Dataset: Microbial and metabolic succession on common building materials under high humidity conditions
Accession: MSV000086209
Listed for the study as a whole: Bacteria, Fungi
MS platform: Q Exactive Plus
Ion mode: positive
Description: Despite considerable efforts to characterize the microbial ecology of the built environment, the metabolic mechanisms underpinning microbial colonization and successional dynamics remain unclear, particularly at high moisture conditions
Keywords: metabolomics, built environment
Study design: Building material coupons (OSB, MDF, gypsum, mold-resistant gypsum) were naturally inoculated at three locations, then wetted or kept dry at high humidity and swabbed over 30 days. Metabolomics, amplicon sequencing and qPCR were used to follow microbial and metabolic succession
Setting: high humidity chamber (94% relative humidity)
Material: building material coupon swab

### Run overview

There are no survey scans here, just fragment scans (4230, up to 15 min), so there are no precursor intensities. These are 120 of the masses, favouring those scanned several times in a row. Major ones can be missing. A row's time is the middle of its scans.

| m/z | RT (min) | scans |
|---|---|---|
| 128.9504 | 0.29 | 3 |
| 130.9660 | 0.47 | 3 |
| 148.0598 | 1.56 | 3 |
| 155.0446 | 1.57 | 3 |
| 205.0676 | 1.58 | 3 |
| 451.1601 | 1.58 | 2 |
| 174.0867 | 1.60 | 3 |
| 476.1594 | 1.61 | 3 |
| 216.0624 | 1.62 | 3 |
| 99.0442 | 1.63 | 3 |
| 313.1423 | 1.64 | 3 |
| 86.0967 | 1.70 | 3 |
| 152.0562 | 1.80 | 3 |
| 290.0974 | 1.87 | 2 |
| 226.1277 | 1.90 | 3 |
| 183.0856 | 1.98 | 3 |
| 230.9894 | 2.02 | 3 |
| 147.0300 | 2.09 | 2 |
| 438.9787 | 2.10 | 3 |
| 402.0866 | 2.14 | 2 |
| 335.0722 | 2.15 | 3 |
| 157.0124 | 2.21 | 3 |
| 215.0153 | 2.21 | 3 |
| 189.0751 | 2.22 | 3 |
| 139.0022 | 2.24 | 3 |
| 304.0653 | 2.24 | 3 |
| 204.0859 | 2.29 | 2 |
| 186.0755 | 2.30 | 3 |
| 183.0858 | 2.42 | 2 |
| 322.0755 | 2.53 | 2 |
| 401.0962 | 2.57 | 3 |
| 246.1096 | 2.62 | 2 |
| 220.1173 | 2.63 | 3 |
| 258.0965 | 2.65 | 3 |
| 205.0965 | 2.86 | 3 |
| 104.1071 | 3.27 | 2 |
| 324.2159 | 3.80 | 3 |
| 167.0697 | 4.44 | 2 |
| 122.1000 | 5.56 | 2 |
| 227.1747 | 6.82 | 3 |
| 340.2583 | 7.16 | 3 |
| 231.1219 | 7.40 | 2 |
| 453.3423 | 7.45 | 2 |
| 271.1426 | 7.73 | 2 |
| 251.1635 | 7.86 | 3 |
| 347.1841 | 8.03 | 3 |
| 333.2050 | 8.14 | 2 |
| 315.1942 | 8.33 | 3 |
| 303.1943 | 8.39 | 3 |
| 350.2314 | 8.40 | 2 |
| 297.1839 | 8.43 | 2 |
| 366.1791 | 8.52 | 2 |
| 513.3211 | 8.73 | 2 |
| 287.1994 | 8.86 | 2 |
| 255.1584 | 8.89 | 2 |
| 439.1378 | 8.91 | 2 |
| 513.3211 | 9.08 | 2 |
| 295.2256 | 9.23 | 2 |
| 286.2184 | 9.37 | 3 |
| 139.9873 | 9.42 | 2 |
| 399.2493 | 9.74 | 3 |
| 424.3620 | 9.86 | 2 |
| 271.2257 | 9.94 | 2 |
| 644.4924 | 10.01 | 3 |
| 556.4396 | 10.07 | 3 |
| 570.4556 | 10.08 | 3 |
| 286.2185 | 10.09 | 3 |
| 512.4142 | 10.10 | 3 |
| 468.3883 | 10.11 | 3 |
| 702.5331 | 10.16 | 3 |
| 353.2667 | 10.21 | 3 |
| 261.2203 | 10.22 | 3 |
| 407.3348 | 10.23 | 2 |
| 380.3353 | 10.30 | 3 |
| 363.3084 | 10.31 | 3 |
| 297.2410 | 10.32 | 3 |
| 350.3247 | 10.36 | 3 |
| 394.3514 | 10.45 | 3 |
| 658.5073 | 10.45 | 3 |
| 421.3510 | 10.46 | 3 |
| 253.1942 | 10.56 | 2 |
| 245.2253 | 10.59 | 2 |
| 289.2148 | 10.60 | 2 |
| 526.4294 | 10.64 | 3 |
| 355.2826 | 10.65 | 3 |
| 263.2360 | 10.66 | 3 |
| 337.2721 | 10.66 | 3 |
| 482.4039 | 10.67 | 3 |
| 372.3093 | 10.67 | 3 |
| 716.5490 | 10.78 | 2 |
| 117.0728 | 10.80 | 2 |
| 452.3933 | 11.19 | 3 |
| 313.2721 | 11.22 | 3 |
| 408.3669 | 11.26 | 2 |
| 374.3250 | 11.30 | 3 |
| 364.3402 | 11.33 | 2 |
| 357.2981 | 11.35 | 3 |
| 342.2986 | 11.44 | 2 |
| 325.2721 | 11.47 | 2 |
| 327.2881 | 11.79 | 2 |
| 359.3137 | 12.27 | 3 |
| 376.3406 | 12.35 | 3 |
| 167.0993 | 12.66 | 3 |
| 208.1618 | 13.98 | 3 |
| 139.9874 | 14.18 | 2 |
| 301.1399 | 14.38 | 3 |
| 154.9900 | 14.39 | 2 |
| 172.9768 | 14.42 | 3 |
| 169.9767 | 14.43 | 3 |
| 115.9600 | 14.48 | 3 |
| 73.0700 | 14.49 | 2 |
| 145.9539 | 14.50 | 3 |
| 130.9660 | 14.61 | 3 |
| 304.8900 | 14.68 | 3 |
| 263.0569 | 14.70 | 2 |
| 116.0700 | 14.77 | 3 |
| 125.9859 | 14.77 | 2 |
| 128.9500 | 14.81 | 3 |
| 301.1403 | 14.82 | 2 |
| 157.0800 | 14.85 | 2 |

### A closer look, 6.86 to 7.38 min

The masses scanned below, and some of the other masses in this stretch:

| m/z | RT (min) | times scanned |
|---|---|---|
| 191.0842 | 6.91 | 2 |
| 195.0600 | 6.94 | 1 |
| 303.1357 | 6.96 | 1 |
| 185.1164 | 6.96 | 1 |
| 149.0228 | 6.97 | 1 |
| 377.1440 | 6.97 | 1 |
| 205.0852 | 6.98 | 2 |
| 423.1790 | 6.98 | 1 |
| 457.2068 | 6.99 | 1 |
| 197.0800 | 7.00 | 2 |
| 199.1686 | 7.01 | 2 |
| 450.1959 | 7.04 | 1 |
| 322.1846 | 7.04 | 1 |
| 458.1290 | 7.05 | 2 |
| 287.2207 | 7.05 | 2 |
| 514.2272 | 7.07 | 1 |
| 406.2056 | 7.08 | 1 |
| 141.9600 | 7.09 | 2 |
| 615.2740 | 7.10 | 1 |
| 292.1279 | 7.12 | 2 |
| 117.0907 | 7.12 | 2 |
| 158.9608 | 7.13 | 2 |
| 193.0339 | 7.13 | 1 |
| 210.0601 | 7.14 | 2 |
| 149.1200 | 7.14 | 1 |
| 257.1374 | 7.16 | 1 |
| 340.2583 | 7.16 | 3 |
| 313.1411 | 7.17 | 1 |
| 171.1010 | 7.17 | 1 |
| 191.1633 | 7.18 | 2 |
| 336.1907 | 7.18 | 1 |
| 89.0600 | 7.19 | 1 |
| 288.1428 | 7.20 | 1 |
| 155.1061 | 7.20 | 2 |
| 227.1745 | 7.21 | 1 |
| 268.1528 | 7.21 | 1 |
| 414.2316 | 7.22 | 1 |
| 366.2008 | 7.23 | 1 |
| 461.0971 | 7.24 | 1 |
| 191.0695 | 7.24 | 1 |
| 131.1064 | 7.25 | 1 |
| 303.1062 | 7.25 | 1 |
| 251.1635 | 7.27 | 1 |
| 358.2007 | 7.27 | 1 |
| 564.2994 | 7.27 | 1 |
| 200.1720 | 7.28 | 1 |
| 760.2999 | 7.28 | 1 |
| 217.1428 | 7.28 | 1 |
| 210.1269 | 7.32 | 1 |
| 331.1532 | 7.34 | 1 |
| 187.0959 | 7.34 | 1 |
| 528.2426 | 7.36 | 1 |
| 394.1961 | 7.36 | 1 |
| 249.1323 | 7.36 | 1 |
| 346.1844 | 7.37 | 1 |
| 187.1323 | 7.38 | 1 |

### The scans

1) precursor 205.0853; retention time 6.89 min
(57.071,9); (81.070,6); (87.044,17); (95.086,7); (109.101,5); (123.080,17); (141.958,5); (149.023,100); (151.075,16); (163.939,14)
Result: Tentatively Monobutyl phthalate, CCCCOC(=O)c1ccccc1C(=O)O (C12H14O4, [M+H-H2O]+). Confidence 0.61.
Chance of each structure for C12H14O4 [M+H-H2O]+: Monobutyl phthalate, CCCCOC(=O)c1ccccc1C(=O)O 0.61 | other 0.39
Peaks: 57.071: C4H9+ | 81.070: C6H9+ | 87.044: C4H7O2+ | 123.080: C8H11O+ loss of C4H2O2 | 149.023: C8H5O3+ loss of C4H8 | 151.075: C9H11O2+ loss of C3H2O

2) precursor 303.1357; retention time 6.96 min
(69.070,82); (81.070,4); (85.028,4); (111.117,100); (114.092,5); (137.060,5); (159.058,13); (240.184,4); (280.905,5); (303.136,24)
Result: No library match. Ranked ion formulas (unconfirmed): C13H23N2O4S+ 0.58. The first would be C13H22N2O4S as [M+H]+. If C13H23N2O4S+: assigned product ions: 159.058 C6H11N2OS+, 137.060 C8H9O2+, 114.092 C6H12NO+, 111.117 C8H15+, 85.028 C4H5O2+, 81.070 C6H9+, 69.070 C5H9+.

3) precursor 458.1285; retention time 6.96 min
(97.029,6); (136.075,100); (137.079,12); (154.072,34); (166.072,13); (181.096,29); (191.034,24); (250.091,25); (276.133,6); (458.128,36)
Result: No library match. Ranked ion formulas (unconfirmed): C20H20N5O8+ 0.17. Low-mass fragments fit 166.072 C6H8N5O+, 97.029 C5H5O2+.

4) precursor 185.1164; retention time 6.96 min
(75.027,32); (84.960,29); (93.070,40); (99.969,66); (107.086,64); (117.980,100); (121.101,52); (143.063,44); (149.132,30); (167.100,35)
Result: Likely formula C10H16O3 ([M+H]+, ion C10H17O3+). Some main peaks are unassigned, so the spectrum may be mixed.

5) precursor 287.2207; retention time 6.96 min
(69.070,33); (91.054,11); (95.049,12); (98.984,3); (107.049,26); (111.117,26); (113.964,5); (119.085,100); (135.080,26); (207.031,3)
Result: Likely 2,2,4-Trimethyl-1,3-pentadienol diisobutyrate, CC(C)C(=O)OCC(C)(C)C(OC(=O)C(C)C)C(C)C (C16H30O4, [M+H]+). Confidence 0.80.
Chance of each structure for C16H30O4 [M+H]+: 2,2,4-Trimethyl-1,3-pentadienol diisobutyrate, CC(C)C(=O)OCC(C)(C)C(OC(=O)C(C)C)C(C)C 0.80 | other 0.20
Peaks: 69.070: C5H9+ | 91.054: C7H7+ | 95.049: C6H7O+ | 107.049: C7H7O+ | 111.117: C8H15+ | 119.085: C9H11+ | 135.080: C9H11O+

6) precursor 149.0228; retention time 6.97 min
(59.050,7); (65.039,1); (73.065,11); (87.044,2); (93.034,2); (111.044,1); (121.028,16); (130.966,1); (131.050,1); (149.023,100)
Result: Ion formula C8H5O3+; adduct and structure open.

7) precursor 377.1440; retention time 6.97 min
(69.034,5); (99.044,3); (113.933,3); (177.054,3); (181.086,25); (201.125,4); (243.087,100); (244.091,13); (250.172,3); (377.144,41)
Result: Tentatively Riboflavin, Cc1cc2nc3c(=O)[nH]c(=O)nc-3n(CC(O)C(O)C(O)CO)c2cc1C (C17H20N4O6, [M+H]+). Confidence 0.68. Likely class: Pteridines and derivatives.
Chance of each structure for C17H20N4O6 [M+H]+: Riboflavin, Cc1cc2nc3c(=O)[nH]c(=O)nc-3n(CC(O)C(O)C(O)CO)c2cc1C 0.68 | Cc1cc2nc3[nH]c(=O)n(CC(O)C(O)C(O)CO)c(=O)c3nc2cc1C 0.11 | Cc1cc2nc(-c3nnco3)c(=O)n(CC(O)C(O)C(O)CO)c2cc1C 0.07 | Cc1cccc2c1nc1c(=O)n(C)c(=O)nc-1n2CC(O)C(O)C(O)CO 0.04 | other 0.10
Peaks: 69.034: C4H5O+ | 181.086: C10H13O3+ | 377.144: C17H21N4O6+ precursor

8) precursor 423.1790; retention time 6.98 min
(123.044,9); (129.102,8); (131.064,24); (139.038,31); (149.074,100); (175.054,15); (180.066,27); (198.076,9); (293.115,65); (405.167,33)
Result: Likely formula C17H30N2O8S ([M+H]+, ion C17H31N2O8S+). Confidence 0.95.
Chance of each structure for C17H30N2O8S [M+H]+: CC(C)(CO)C(O)C(=O)NCCC(=O)NCCSC(=O)CC(O)CCC(=O)O 0.11 | CC(O)(CC(=O)O)CC(=O)SCCNC(=O)CCNC(=O)C(O)C(C)(C)CO (in silico) 0.05 | other 0.84
Peaks: 123.044: C7H7O2+ | 129.102: C6H13N2O+ | 131.064: C5H11N2S+ | 139.038: C7H7O3+ | 149.074: C5H13N2OS+ | 180.066: C9H10NO3+ | 198.076: C9H12NO4+ | 405.167: C17H29N2O7S+ loss of H2O

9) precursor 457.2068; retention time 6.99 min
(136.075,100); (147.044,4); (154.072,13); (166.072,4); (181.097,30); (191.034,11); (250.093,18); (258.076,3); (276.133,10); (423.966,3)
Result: Tentatively Tyr-Gln-Phe, NC(=O)CCC(NC(=O)C(N)Cc1ccc(O)cc1)C(=O)NC(Cc1ccccc1)C(=O)O or a related isomer (C23H28N4O6, [M+H]+). Confidence 0.52.
Chance of each structure for C23H28N4O6 [M+H]+: Tyr-Gln-Phe, NC(=O)CCC(NC(=O)C(N)Cc1ccc(O)cc1)C(=O)NC(Cc1ccccc1)C(=O)O 0.38 | other 0.62
Peaks: 136.075: C8H10NO+ | 147.044: C9H7O2+ | 154.072: C4H12NO5+ | 181.097: C9H13N2O2+ | 276.133: C14H18N3O3+

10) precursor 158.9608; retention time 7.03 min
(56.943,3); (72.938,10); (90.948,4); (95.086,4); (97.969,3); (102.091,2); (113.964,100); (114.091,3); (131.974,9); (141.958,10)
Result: Reads as inorganic or metal-containing ion. Confidence 0.80.

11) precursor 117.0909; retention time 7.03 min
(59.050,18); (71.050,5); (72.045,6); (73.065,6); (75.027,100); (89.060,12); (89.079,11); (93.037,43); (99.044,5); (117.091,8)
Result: Likely formula C6H12O2 ([M+H]+, ion C6H13O2+). Some main peaks are unassigned, so the spectrum may be mixed.

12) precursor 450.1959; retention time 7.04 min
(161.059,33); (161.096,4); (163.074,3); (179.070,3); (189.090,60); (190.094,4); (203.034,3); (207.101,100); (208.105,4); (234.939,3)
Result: Best ion formula, uncertain: C19H32NO11+. Confidence 0.68.
Peaks: 161.059: C10H9O2+ | 189.090: C12H13O2+ | 207.101: C12H15O3+

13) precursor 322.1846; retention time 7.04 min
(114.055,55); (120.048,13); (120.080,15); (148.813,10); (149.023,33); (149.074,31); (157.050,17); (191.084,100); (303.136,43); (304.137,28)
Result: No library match. Formula: undetermined. Low-mass fragments fit 120.080 C8H10N+, 114.055 C5H8NO2+.

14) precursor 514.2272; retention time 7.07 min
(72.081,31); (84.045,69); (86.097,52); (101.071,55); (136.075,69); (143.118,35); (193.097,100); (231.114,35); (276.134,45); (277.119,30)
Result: Best ion formula, uncertain: C25H32N5O7+. Confidence 0.68.
Peaks: 72.081: C4H10N+ | 84.045: C4H6NO+ | 86.097: C5H12N+ | 101.071: C4H9N2O+ | 136.075: C8H10NO+ | 143.118: C7H15N2O+ | 193.097: C10H13N2O2+ | 276.134: C14H18N3O3+ | 277.119: C14H17N2O4+

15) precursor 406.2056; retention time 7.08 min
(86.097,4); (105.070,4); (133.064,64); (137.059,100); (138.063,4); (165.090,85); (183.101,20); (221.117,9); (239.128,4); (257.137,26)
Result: Likely formula C18H28O9 ([M+NH4]+, ion C18H32NO9+). Confidence 0.99.
Chance of each structure for C18H28O9 [M+NH4]+: COc1cc(CCCO)ccc1OC(CO)COC1OCC(O)C(O)C1O 0.48 | other 0.52
Peaks: 105.070: C8H9+ | 133.064: C9H9O+ | 137.059: C8H9O2+ | 165.090: C10H13O2+ | 183.101: C10H15O3+ | 221.117: C13H17O3+ | 239.128: C13H19O4+

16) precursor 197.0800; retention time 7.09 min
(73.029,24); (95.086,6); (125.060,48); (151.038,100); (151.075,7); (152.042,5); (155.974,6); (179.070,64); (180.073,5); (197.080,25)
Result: Tentatively beta-Hydroxypropiovanillone, COc1cc(C(=O)CCO)ccc1O (C10H12O4, [M+H]+). Confidence 0.62.
Chance of each structure for C10H12O4 [M+H]+: beta-Hydroxypropiovanillone, COc1cc(C(=O)CCO)ccc1O 0.62 | 2,4'-dihydroxy-3'-methoxypropiophenone, COc1cc(C(=O)C(C)O)ccc1O 0.03 | other 0.35
Peaks: 73.029: C3H5O2+ | 95.086: C7H11+ | 125.060: C7H9O2+ loss of C3H4O2 | 151.038: C8H7O3+ loss of C2H6O | 151.075: C9H11O2+ loss of CH2O2 | 179.070: C10H11O3+ loss of H2O | 197.080: C10H13O4+ precursor

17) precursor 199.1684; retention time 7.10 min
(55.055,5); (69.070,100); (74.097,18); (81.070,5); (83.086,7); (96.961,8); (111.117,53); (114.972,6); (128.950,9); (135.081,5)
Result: Likely formula C12H22O2 ([M+H]+, ion C12H23O2+). Confidence 0.89.
Peaks: 55.055: C4H7+ | 69.070: C5H9+ | 81.070: C6H9+ | 83.086: C6H11+ | 111.117: C8H15+ loss of C4H8O2

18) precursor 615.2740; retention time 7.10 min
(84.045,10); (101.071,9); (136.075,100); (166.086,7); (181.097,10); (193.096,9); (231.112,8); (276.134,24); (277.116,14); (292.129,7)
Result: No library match. Formula: undetermined. Low-mass fragments fit 136.075 C8H10NO+, 101.071 C4H9N2O+, 84.045 C4H6NO+.

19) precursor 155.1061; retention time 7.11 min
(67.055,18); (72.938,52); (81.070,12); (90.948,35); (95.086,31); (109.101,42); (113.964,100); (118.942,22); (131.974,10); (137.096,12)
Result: Likely formula C9H14O2 ([M+H]+, ion C9H15O2+). Some main peaks are unassigned, so the spectrum may be mixed.

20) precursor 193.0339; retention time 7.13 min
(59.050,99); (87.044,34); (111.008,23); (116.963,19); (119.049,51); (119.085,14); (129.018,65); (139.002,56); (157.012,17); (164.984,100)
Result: Tentatively Citric acid, O=C(O)CC(O)(CC(=O)O)C(=O)O (C6H8O7, [M+H]+). Confidence 0.69. Likely class: Carboxylic acids and derivatives.
Chance of each structure for C6H8O7 [M+H]+: Citric acid, O=C(O)CC(O)(CC(=O)O)C(=O)O 0.69 | 2-(dioxiran-3-ylmethyl)-2-hydroxybutanedioic acid, O=C(O)CC(O)(CC1OO1)C(=O)O 0.08 | 2-[(3R)-3,5,5-trihydroxy-2-oxooxolan-3-yl]acetic acid, O=C(O)CC1(O)CC(O)(O)OC1=O 0.07 | 2-(1-hydroperoxyethenyl)-2-hydroxybutanedioic acid, C=C(OO)C(O)(CC(=O)O)C(=O)O 0.04 | other 0.12
Peaks: 59.050: C3H7O+ | 87.044: C4H7O2+ | 111.008: C5H3O3+ | 129.018: C5H5O4+ loss of CH2O2 + H2O | 157.012: C6H5O5+ loss of 2 H2O

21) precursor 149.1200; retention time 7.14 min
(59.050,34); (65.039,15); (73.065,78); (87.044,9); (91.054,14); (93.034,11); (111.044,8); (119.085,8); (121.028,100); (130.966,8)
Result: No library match. Formula: undetermined. Low-mass fragments fit 119.085 C9H11+, 91.054 C7H7+.

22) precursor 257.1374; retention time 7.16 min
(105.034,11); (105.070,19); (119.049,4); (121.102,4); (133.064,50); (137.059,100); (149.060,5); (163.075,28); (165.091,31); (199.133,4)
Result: Tentatively 2-[4-(3-Hydroxypropyl)-2-methoxyphenoxy]-1,3-propanediol, COc1cc(CCCO)ccc1OC(CO)CO (C13H20O5, [M+H]+). Confidence 0.63.
Chance of each structure for C13H20O5 [M+H]+: 2-[4-(3-Hydroxypropyl)-2-methoxyphenoxy]-1,3-propanediol, COc1cc(CCCO)ccc1OC(CO)CO 0.63 | other 0.37
Peaks: 105.034: C7H5O+ | 105.070: C8H9+ | 121.102: C9H13+ | 133.064: C9H9O+ | 137.059: C8H9O2+ | 163.075: C10H11O2+ | 165.091: C10H13O2+ loss of C3H8O3

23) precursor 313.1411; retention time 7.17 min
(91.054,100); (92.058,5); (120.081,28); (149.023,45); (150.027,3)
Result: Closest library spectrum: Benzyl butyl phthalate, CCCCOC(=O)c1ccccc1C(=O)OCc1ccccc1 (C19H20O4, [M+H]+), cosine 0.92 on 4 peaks; too weak to name it. Formula: undetermined. Low-mass fragments fit 120.081 C8H10N+, 91.054 C7H7+.

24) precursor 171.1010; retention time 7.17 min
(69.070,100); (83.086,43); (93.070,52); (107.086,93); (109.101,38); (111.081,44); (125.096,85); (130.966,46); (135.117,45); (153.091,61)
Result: Likely formula C9H14O3 ([M+H]+, ion C9H15O3+). Confidence 0.96.
Chance of each structure for C9H14O3 [M+H]+: 4-hydroxybut-2-enyl 2-methylbut-2-enoate, CC=C(C)C(=O)OCC=CCO 0.19 | Myrotheciumone A, CC1C2CC(=O)OC2CC1(C)O 0.05 | other 0.76
Peaks: 69.070: C5H9+ | 83.086: C6H11+ loss of C3H4O3 | 93.070: C7H9+ loss of C2H6O3 | 107.086: C8H11+ loss of CH2O2 + H2O | 109.101: C8H13+ loss of CH2O3 | 111.081: C7H11O+ loss of C2H4O2 | 125.096: C8H13O+ loss of CH2O2 | 153.091: C9H13O2+ loss of H2O

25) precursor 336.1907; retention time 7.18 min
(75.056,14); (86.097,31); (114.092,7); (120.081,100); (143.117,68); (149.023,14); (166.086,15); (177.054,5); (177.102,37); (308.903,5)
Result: Tentatively Gly-Leu-Phe, CC(C)CC(NC(=O)CN)C(=O)NC(Cc1ccccc1)C(=O)O or a related isomer (C17H25N3O4, [M+H]+). Confidence 0.51.
Chance of each structure for C17H25N3O4 [M+H]+: Gly-Leu-Phe, CC(C)CC(NC(=O)CN)C(=O)NC(Cc1ccccc1)C(=O)O 0.29 | Gly-Phe-Leu, CC(C)CC(NC(=O)C(Cc1ccccc1)NC(=O)CN)C(=O)O 0.05 | Gly-Phe-Ile, CCC(C)C(NC(=O)C(Cc1ccccc1)NC(=O)CN)C(=O)O 0.05 | Gly-Ile-Phe, CCC(C)C(NC(=O)CN)C(=O)NC(Cc1ccccc1)C(=O)O 0.05 | other 0.56
Peaks: 75.056: C2H7N2O+ | 86.097: C5H12N+ | 114.092: C6H12NO+ | 120.081: C8H10N+ | 143.117: C7H15N2O+ | 149.023: C8H5O3+ | 166.086: C9H12NO2+ | 177.054: C10H9O3+ | 177.102: C10H13N2O+

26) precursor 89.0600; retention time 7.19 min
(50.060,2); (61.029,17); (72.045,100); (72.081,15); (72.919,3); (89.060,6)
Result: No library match. Formula: undetermined. Losses from the precursor: C2H4 to 61.029. Low-mass fragments fit 61.029 C2H5O2+.

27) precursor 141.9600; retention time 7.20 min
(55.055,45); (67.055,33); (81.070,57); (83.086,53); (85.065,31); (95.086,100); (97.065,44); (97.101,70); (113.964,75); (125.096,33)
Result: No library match. Formula: undetermined.

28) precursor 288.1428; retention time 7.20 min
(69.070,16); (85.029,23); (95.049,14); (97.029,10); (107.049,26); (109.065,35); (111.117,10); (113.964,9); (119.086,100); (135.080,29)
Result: Best ion formula, uncertain: C13H22NO6+. Confidence 0.63.
Peaks: 69.070: C5H9+ | 85.029: C4H5O2+ | 95.049: C6H7O+ | 97.029: C5H5O2+ | 107.049: C7H7O+ | 109.065: C7H9O+ | 111.117: C8H15+ | 119.086: C9H11+ | 135.080: C9H11O+

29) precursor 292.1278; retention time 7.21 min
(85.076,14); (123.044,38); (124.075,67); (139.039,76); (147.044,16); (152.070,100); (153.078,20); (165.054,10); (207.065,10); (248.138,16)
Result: Best ion formula, uncertain: C14H18N3O4+. Confidence 0.55.
Peaks: 85.076: C4H9N2+ | 123.044: C7H7O2+ | 124.075: C7H10NO+ | 139.039: C7H7O3+ | 147.044: C9H7O2+ | 152.070: C8H10NO2+ | 153.078: C8H11NO2+• | 165.054: C9H9O3+ | 207.065: C11H11O4+ loss of C3H7N3 | 248.138: C13H18N3O2+ loss of CO2

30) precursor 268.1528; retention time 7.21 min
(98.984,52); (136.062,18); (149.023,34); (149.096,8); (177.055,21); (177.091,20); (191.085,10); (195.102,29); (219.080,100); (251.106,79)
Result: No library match. Formula: undetermined. Losses from the precursor: C3H9NO2 to 177.091. Low-mass fragments fit 149.096 C10H13O+, 136.062 C5H6N5+.

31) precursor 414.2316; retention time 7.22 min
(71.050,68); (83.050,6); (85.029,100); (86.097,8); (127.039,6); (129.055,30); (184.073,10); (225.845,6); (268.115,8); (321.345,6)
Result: Likely formula C17H32O10 ([M+NH4]+, ion C17H36NO10+). Confidence 0.96.
Peaks: 71.050: C4H7O+ | 83.050: C5H7O+ | 85.029: C4H5O2+ | 127.039: C6H7O3+ | 129.055: C6H9O3+

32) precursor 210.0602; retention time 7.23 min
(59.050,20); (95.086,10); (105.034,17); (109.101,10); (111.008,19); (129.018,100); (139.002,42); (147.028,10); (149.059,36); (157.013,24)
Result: Likely Citric acid, O=C(O)CC(O)(CC(=O)O)C(=O)O (C6H8O7, [M+NH4]+). Confidence 0.82. Likely class: Carboxylic acids and derivatives.
Chance of each structure for C6H8O7 [M+NH4]+: Citric acid, O=C(O)CC(O)(CC(=O)O)C(=O)O 0.82 | other 0.18
Peaks: 59.050: C3H7O+ | 111.008: C5H3O3+ | 129.018: C5H5O4+ | 147.028: C5H7O5+ loss of CH5NO2 | 157.013: C6H5O5+ loss of 2 H2O + NH3

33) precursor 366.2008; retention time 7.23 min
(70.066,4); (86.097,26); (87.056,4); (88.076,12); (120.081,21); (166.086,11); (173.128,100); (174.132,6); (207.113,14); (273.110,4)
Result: Tentatively Ser-Leu-Phe, CC(C)CC(NC(=O)C(N)CO)C(=O)NC(Cc1ccccc1)C(=O)O or a related isomer (C18H27N3O5, [M+H]+). Confidence 0.52. Likely class: Polypeptides.
Chance of each structure for C18H27N3O5 [M+H]+: Ser-Leu-Phe, CC(C)CC(NC(=O)C(N)CO)C(=O)NC(Cc1ccccc1)C(=O)O 0.26 | Ser-Ile-Phe, CCC(C)C(NC(=O)C(N)CO)C(=O)NC(Cc1ccccc1)C(=O)O 0.07 | other 0.67
Peaks: 86.097: C5H12N+ | 87.056: C3H7N2O+ | 88.076: C4H10NO+ | 120.081: C8H10N+ | 166.086: C9H12NO2+ | 173.128: C8H17N2O2+ | 207.113: C11H15N2O2+

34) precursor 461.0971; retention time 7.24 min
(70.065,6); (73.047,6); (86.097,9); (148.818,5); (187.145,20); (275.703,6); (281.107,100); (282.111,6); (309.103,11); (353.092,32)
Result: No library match. Ranked ion formulas (unconfirmed): C19H22N2NaO8S+ 0.54. The first would be C19H22N2O8S as [M+Na]+. If C19H22N2NaO8S+: fragments: 353.092 C17H18N2NaO3S+, 309.103 C16H18N2NaOS+, 86.097 C5H12N+, 70.065 C4H8N+.

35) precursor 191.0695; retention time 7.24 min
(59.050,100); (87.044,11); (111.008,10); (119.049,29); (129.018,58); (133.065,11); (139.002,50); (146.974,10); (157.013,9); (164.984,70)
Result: Best ion formula, uncertain: C11H11O3+. Some main peaks are unassigned, so the spectrum may be mixed.

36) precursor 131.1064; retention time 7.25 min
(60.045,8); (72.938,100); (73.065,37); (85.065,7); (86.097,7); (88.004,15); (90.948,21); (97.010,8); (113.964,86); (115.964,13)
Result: Likely formula C7H14O2 ([M+H]+, ion C7H15O2+). Some main peaks are unassigned, so the spectrum may be mixed.

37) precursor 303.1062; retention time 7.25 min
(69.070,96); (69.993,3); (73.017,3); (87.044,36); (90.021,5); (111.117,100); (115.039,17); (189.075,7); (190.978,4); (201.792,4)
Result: Formula C13H18O8 ([M+H]+), rings plus double bonds: 5. No structure assigned.
Peaks: 69.070: C5H9+ | 87.044: C4H7O2+ | 111.117: C8H15+ | 115.039: C5H7O3+ | 189.075: C8H13O5+

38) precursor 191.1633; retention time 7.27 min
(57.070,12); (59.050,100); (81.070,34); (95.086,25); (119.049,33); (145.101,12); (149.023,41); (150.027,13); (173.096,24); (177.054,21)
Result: Likely formula C10H22O3 ([M+H]+, ion C10H23O3+). Confidence 0.89.
Chance of each structure for C10H22O3 [M+H]+: 1-(1-butoxypropan-2-yloxy)propan-2-ol, CCCCOCC(C)OCC(C)O 0.08 | COCCOCCCOC(C)(C)C (in silico) 0.04 | other 0.88
Peaks: 57.070: C4H9+ | 59.050: C3H7O+ | 81.070: C6H9+ | 95.086: C7H11+

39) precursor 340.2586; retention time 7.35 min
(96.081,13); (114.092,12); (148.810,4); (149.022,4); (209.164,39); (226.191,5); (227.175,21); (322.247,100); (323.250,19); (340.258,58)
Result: Likely O=C1CCCCCNC(=O)CCCCCNC(=O)CCCCCN1 (C18H33N3O3, [M+H]+). Confidence 0.74. Likely class: Lactams.
Chance of each structure for C18H33N3O3 [M+H]+: O=C1CCCCCNC(=O)CCCCCNC(=O)CCCCCN1 0.74 | other 0.26
Peaks: 96.081: C6H10N+ | 114.092: C6H12NO+ | 209.164: C12H21N2O+ | 226.191: C12H24N3O+ | 227.175: C12H23N2O2+ | 322.247: C18H32N3O2+ loss of H2O | 340.258: C18H34N3O3+ precursor

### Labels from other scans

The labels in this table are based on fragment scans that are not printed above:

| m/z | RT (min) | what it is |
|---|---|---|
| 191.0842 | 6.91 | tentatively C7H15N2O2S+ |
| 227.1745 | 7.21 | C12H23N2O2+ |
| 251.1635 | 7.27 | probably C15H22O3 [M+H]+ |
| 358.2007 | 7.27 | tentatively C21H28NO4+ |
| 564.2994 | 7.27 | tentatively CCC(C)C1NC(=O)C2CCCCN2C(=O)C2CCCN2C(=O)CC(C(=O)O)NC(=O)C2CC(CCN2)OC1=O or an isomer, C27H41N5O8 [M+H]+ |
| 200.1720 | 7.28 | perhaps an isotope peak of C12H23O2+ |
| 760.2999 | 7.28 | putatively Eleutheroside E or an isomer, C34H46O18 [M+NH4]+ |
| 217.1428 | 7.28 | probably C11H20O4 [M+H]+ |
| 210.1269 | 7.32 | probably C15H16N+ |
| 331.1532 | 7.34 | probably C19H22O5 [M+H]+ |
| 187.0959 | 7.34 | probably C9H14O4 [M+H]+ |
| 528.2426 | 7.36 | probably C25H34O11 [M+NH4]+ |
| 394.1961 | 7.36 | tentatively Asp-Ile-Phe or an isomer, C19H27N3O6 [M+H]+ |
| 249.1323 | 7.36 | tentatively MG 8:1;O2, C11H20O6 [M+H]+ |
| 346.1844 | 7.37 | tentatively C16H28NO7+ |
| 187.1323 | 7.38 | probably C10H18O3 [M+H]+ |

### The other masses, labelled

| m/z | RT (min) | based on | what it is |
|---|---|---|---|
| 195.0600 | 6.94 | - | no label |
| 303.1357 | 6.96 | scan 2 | no label |
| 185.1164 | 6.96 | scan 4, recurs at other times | probably C10H16O3 [M+H]+ (the spectrum may be mixed) (perhaps background, or a peak's tail) |
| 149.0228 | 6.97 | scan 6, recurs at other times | probably C8H5O3+ (perhaps background, or a peak's tail) |
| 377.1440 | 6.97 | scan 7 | tentatively Riboflavin, C17H20N4O6 [M+H]+ |
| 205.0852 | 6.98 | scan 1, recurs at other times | tentatively Monobutyl phthalate, C12H14O4 [M+H-H2O]+, usually a lab contaminant (perhaps background, or a peak's tail) |
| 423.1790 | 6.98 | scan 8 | probably C17H30N2O8S [M+H]+ |
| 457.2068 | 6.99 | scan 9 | tentatively Tyr-Gln-Phe or an isomer, C23H28N4O6 [M+H]+ |
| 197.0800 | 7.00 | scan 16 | tentatively beta-Hydroxypropiovanillone, C10H12O4 [M+H]+ |
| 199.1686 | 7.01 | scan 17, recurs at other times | probably C12H22O2 [M+H]+ (perhaps background, or a peak's tail) |
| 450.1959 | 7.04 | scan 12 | tentatively C19H32NO11+ |
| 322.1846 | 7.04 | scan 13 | no label |
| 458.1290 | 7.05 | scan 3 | no label |
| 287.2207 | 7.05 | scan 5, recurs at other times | likely 2,2,4-Trimethyl-1,3-pentadienol diisobutyrate, C16H30O4 [M+H]+, usually a lab contaminant (perhaps background, or a peak's tail) |
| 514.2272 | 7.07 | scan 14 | tentatively C25H32N5O7+ |
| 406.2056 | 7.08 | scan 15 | probably C18H28O9 [M+NH4]+ |
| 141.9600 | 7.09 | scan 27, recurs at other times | no label (perhaps background, or a peak's tail) |
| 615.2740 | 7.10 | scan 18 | no label |
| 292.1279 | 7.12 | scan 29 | tentatively C14H18N3O4+ |
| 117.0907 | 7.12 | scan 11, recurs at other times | probably C6H12O2 [M+H]+ (the spectrum may be mixed) (perhaps background, or a peak's tail) |
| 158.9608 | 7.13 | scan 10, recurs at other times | probably an inorganic or metal-containing ion (perhaps background, or a peak's tail) |
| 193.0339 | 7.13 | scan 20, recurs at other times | tentatively Citric acid, C6H8O7 [M+H]+ (perhaps background, or a peak's tail) |
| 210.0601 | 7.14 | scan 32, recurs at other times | likely Citric acid, C6H8O7 [M+NH4]+ (perhaps background, or a peak's tail) |
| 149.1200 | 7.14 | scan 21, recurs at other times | no label (perhaps background, or a peak's tail) |
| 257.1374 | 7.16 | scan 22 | tentatively 2-[4-(3-Hydroxypropyl)-2-methoxyphenoxy]-1,3-propanediol, C13H20O5 [M+H]+ |
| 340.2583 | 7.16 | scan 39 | likely O=C1CCCCCNC(=O)CCCCCNC(=O)CCCCCN1, C18H33N3O3 [M+H]+, usually a lab contaminant |
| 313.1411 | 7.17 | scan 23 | no label |
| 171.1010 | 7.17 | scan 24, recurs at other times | probably C9H14O3 [M+H]+ (perhaps background, or a peak's tail) |
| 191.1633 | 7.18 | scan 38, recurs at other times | probably C10H22O3 [M+H]+ (perhaps background, or a peak's tail) |
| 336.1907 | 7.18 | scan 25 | tentatively Gly-Leu-Phe or an isomer, C17H25N3O4 [M+H]+ |
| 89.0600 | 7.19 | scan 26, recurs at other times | no label (perhaps background, or a peak's tail) |
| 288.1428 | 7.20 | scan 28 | tentatively C13H22NO6+ |
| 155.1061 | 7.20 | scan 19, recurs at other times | probably C9H14O2 [M+H]+ (the spectrum may be mixed) (perhaps background, or a peak's tail) |
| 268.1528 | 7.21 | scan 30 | no label |
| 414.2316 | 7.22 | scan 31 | probably C17H32O10 [M+NH4]+ |
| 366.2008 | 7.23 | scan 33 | tentatively Ser-Leu-Phe or an isomer, C18H27N3O5 [M+H]+ |
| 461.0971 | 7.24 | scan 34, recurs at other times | no label (perhaps background, or a peak's tail) |
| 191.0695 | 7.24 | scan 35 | tentatively C11H11O3+ (the spectrum may be mixed) |
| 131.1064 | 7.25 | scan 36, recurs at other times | probably C7H14O2 [M+H]+ (the spectrum may be mixed) (perhaps background, or a peak's tail) |
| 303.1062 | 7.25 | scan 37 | probably C13H18O8 [M+H]+ |